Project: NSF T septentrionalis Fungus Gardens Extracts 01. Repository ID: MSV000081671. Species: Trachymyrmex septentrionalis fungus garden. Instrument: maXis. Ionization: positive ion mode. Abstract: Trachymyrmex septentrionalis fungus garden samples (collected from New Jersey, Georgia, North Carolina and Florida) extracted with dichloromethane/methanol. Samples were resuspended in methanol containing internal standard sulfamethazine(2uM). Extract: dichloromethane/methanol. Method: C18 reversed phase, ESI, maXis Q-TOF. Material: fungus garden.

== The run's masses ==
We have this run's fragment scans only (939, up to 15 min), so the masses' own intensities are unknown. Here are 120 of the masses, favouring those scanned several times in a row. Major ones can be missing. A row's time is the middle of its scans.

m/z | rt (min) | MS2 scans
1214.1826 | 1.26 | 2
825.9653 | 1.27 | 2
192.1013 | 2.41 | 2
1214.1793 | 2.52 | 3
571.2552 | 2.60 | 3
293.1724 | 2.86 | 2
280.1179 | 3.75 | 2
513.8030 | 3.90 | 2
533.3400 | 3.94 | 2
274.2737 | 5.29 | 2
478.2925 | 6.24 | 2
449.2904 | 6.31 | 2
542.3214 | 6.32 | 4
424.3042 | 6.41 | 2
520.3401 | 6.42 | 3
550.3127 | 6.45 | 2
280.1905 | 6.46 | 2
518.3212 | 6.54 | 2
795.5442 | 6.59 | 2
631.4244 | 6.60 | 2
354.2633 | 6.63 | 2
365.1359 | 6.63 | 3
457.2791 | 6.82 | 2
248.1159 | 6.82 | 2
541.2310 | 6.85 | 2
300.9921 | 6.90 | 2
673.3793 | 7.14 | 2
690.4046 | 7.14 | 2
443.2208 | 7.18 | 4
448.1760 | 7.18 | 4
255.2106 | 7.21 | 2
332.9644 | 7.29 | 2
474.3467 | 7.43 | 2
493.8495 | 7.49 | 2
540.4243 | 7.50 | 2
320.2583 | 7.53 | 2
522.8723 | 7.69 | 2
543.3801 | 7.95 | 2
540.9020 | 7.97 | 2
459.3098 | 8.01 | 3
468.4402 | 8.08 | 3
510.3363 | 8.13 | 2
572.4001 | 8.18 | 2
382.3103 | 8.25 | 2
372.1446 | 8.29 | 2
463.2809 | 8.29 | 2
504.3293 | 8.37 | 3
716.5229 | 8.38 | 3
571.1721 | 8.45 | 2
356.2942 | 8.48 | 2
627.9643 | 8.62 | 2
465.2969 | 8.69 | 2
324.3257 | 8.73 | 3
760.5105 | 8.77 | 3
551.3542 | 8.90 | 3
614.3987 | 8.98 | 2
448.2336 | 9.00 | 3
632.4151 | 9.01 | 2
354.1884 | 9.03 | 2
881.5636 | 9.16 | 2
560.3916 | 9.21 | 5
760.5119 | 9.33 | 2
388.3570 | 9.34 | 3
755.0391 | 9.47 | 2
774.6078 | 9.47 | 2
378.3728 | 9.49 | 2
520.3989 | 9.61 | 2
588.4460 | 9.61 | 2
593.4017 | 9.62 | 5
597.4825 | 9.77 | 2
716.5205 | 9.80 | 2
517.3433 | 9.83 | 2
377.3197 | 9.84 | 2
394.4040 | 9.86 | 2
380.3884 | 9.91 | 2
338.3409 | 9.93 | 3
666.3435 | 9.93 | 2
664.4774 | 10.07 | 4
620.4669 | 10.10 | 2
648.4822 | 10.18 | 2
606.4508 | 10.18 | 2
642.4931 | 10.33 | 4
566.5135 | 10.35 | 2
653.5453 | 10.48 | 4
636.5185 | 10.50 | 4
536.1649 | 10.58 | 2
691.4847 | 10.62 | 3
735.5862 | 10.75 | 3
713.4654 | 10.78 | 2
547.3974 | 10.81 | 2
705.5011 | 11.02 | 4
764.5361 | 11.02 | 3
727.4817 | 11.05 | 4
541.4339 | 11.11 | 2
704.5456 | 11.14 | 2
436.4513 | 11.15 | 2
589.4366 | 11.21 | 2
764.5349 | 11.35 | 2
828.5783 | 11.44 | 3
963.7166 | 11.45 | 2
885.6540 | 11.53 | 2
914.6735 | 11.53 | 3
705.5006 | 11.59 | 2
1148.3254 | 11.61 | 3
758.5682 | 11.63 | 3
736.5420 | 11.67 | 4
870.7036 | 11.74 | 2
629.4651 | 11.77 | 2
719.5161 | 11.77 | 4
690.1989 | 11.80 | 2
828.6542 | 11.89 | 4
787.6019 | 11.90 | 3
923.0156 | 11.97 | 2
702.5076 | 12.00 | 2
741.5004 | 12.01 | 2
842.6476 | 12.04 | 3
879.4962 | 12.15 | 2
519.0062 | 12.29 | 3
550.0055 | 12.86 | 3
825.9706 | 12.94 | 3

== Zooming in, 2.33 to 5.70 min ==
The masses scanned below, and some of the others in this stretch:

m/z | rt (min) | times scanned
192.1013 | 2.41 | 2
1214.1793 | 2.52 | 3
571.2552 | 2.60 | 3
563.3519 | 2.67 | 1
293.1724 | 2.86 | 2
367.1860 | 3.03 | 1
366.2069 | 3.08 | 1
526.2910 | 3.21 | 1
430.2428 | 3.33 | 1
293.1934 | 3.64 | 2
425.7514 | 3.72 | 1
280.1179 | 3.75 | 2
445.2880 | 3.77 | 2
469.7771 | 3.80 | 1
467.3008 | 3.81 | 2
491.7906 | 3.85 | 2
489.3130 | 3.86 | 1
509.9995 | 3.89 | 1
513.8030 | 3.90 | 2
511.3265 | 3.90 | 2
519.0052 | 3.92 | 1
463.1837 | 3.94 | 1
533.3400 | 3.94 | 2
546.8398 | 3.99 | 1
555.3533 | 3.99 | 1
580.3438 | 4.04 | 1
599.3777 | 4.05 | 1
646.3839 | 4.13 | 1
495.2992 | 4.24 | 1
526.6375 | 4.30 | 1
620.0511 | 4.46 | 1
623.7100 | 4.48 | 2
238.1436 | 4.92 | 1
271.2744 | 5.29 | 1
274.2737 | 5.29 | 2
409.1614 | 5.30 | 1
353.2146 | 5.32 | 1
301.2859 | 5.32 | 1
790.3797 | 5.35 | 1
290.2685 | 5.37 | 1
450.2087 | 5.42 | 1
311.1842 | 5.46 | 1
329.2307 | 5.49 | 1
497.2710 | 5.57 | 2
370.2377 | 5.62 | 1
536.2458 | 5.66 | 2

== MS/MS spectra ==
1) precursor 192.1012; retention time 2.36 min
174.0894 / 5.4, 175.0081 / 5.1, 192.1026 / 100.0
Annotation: Ion formula C11H14NO2+; adduct and structure open. A better scan would help confirm this.

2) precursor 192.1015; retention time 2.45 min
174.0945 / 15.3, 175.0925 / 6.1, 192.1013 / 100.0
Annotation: Ion formula probably C11H14NO2+. A better scan would help confirm this.

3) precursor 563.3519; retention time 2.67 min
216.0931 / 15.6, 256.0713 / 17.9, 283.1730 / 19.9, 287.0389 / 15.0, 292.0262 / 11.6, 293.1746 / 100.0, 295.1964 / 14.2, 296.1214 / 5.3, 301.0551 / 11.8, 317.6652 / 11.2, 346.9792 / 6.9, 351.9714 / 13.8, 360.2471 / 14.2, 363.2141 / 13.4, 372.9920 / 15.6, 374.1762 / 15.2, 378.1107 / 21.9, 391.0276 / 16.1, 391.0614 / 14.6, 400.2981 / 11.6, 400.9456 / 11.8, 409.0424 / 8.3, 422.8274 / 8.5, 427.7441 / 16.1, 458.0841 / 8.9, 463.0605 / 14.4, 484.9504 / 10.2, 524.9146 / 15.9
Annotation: Ion formula probably C30H52NaO8+. A better scan would help confirm this. Much of the strong signal is not assigned to this ion.

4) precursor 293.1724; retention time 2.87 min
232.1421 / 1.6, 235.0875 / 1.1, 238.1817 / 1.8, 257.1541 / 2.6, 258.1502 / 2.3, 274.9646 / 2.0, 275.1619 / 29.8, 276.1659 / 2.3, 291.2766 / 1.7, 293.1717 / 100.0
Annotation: C15H26NaO4+; most likely C15H26O4 as [M+Na]+. No structure assigned. Estimated probability 0.90. Likely class: Prenol lipids.
Annotated peaks: 275.1619 C15H24NaO3+ | 293.1717 precursor

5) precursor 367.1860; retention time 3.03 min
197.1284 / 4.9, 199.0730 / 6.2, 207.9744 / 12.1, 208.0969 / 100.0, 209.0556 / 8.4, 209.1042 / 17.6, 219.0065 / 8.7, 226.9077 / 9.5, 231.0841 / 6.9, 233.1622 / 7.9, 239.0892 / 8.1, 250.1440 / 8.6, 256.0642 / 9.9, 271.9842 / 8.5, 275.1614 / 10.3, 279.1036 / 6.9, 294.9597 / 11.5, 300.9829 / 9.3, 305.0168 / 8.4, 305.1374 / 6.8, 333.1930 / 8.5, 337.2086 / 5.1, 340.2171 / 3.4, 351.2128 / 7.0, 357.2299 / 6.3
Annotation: C18H27N2O6+; most likely C18H26N2O6 as [M+H]+. No structure assigned. Estimated probability 0.76.
Annotated peaks: 197.1284 C10H17N2O2+ | 208.0969 C11H14NO3+ | 209.0556 C9H9N2O4+ | 209.1042 C11H15NO3+• | 250.1440 C14H20NO3+ | 305.1374 C17H21O5+

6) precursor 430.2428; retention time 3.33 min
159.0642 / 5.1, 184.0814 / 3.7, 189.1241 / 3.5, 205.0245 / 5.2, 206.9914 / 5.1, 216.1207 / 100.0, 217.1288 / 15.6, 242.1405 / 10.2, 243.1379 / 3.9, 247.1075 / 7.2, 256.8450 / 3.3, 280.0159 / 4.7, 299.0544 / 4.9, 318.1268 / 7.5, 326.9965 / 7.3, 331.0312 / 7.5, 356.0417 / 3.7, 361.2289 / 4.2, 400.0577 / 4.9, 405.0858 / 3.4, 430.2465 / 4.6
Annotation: Ion formula probably C21H36NO8+. A better scan would help confirm this. Much of the strong signal is not assigned to this ion.

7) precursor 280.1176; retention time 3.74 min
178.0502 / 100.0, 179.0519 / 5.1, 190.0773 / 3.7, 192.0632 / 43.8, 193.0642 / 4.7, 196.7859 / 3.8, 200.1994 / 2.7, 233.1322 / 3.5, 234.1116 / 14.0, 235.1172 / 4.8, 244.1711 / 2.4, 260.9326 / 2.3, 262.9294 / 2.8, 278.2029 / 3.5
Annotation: C14H18NO5+; most likely C14H17NO5 as [M+H]+. No structure assigned. A better scan would help confirm this. Estimated probability 0.91.
Annotated peaks: 178.0502 C9H8NO3+ | 234.1116 C13H16NO3+

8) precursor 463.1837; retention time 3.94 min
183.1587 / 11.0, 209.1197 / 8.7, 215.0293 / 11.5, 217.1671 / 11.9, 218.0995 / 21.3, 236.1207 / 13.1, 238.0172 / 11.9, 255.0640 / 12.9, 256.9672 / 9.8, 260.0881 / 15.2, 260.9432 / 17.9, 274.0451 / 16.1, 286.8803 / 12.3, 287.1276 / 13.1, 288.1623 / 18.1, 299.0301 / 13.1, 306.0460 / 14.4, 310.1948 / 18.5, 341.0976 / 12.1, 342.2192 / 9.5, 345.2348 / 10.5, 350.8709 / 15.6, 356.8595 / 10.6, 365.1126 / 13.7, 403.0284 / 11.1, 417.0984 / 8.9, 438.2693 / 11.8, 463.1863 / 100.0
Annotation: Ion formula probably C24H28N2NaO6+. This ion alone may not settle the call.

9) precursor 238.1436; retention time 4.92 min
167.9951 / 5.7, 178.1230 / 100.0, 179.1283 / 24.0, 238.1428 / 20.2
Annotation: C13H20NO3+; most likely C13H19NO3 as [M+H]+. No structure assigned. Estimated probability 0.82.
Annotated peaks: 178.1230 C11H16NO+ | 238.1428 precursor

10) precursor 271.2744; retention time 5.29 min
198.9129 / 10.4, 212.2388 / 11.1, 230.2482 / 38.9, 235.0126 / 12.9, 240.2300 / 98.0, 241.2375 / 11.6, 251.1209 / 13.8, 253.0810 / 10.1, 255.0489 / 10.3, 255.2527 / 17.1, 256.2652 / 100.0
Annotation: Ion formula C16H35N2O+; adduct and structure open. A better scan would help confirm this.

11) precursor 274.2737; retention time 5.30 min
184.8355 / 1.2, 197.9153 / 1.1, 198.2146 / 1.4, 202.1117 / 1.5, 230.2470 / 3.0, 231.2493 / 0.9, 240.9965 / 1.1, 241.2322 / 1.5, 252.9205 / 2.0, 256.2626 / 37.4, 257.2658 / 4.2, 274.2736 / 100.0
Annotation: C16H36NO2+; most likely C16H35NO2 as [M+H]+. No structure assigned. A better scan would help confirm this. Estimated probability 0.83.
Annotated peaks: 230.2470 C14H32NO+ | 256.2626 C16H34NO+ | 274.2736 precursor
Structure candidates for C16H35NO2 [M+H]+, most likely first: Lauryldiethanolamine, CCCCCCCCCCCCN(CCO)CCO, p=0.16 | none of these, p=0.84

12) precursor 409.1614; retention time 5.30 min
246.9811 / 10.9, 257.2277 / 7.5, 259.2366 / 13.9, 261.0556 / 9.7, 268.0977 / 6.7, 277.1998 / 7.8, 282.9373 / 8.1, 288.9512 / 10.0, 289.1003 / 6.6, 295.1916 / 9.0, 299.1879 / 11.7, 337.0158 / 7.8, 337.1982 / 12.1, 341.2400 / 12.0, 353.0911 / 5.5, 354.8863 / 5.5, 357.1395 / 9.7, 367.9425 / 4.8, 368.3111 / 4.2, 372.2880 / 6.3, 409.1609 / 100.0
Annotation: Ion formula probably C22H26NaO6+. A better scan would help confirm this.

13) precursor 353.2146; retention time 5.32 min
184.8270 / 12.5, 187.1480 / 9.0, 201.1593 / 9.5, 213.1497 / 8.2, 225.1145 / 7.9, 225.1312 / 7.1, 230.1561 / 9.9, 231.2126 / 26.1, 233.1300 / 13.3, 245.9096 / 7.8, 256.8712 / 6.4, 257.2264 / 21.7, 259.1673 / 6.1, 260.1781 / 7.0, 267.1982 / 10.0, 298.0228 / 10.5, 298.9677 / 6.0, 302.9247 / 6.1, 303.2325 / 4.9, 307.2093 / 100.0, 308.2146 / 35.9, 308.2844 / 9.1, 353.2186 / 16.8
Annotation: Ion formula probably C20H33O3S+. Estimated probability 0.53.
Annotated peaks: 187.1480 C14H19+ | 225.1312 C13H21OS+ | 257.2264 C19H29+ | 303.2325 C20H31O2+ | 307.2093 C19H31OS+
Structure candidates for C20H32O3S [M+H]+, most likely first: 2-(3,5-ditert-butyl-4-hydroxyphenyl)sulfanylhexanoic acid, CCCCC(Sc1cc(C(C)(C)C)c(O)c(C(C)(C)C)c1)C(=O)O, p=0.46 | none of these, p=0.54

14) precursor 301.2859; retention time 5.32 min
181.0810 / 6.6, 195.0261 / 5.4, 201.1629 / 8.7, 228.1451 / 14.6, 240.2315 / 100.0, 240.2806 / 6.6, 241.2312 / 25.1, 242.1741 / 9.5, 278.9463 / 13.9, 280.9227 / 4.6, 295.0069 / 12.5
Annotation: [M+H]+ of C17H36N2O2; a weak lead is lauramidopropyl dimethylamine oxide, CCCCCCCCCCCC(=O)NCCC[N+](C)(C)[O-] or something close to it. A better scan would help confirm this. Estimated probability 0.59.
Annotated peaks: 240.2315 C15H30NO+

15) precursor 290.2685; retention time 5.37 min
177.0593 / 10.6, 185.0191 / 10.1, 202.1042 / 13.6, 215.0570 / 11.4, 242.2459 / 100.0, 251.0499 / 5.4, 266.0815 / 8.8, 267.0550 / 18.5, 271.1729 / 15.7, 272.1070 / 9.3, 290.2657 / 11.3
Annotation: Ion formula probably C16H36NO3+. A better scan would help confirm this.

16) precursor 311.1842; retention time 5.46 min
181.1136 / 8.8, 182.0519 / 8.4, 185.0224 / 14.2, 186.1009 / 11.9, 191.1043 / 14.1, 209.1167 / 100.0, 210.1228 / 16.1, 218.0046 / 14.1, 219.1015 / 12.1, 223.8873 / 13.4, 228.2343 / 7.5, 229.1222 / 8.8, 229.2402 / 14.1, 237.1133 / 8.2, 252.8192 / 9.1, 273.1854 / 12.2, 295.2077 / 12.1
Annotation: Ion formula C17H27O5+; adduct and structure open. A better scan would help confirm this. Much of the strong signal is not assigned to this ion.

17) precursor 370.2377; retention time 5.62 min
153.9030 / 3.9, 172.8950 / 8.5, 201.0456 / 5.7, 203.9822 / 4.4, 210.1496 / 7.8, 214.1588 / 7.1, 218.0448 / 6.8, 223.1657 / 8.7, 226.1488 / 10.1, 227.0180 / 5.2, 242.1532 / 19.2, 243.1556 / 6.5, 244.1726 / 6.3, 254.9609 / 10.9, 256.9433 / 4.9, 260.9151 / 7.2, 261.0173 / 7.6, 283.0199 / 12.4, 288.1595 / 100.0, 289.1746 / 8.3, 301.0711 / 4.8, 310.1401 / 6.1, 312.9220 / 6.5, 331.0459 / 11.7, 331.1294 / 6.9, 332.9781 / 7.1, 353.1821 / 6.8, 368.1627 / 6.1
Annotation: Ion formula probably C23H32NO3+. Estimated probability 0.85.
Annotated peaks: 210.1496 C12H20NO2+ | 214.1588 C15H20N+ | 242.1532 C16H20NO+ | 288.1595 C17H22NO3+

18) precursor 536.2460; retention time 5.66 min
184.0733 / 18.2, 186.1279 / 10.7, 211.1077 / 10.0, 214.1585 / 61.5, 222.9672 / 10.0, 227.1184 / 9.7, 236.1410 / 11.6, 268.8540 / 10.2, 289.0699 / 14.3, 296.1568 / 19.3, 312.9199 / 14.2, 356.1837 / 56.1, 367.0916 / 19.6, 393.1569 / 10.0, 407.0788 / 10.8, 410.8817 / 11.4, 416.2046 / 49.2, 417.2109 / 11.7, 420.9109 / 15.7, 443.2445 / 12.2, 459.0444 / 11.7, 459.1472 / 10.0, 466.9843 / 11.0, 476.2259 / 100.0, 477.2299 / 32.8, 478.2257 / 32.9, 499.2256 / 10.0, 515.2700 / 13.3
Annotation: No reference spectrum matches. No formula scored well. Precursor loses C2H4O2 to 476.2259, C6H12O6 to 356.1837.

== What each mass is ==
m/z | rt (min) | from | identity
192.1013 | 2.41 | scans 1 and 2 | probably C11H14NO2+
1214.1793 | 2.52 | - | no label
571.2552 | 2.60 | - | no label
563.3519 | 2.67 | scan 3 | tentatively C30H52NaO8+ (the spectrum may be mixed)
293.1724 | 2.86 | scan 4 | probably C15H26O4 [M+Na]+
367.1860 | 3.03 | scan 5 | probably C18H26N2O6 [M+H]+
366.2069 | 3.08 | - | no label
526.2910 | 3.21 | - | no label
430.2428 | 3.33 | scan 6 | tentatively C21H36NO8+ (the spectrum may be mixed)
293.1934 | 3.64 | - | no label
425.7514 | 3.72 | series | probably an ethoxylated polymer, one of a series with steps of C2H4O
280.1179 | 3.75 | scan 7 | probably C14H17NO5 [M+H]+
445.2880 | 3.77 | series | probably an ethoxylated polymer, one of a series with steps of C2H4O
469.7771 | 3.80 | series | probably an ethoxylated polymer, one of a series with steps of C2H4O
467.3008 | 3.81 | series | probably an ethoxylated polymer, one of a series with steps of C2H4O
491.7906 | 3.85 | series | probably an ethoxylated polymer, one of a series with steps of C2H4O
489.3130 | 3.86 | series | probably an ethoxylated polymer, one of a series with steps of C2H4O
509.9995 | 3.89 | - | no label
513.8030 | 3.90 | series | probably an ethoxylated polymer, one of a series with steps of C2H4O
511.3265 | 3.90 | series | probably an ethoxylated polymer, one of a series with steps of C2H4O
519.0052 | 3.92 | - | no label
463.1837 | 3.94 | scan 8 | tentatively C24H28N2NaO6+
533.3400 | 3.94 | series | probably an ethoxylated polymer, one of a series with steps of C2H4O
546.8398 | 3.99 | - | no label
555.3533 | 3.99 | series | probably an ethoxylated polymer, one of a series with steps of C2H4O
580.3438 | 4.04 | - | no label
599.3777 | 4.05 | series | probably an ethoxylated polymer, one of a series with steps of C2H4O
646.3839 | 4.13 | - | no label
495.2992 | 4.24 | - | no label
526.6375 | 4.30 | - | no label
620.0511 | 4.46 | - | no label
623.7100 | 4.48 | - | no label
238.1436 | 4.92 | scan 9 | probably C13H19NO3 [M+H]+
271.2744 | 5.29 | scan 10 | probably C16H35N2O+
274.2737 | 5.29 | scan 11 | probably C16H35NO2 [M+H]+
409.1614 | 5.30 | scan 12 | tentatively C22H26NaO6+
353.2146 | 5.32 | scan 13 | tentatively C20H33O3S+
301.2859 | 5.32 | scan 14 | tentatively lauramidopropyl dimethylamine oxide or an isomer, C17H36N2O2 [M+H]+, usually a lab contaminant
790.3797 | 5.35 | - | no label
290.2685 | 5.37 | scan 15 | tentatively C16H36NO3+
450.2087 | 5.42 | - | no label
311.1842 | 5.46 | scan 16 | probably C17H27O5+ (the spectrum may be mixed)
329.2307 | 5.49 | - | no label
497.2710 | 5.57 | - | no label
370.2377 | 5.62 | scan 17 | tentatively C23H32NO3+
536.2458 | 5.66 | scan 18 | no label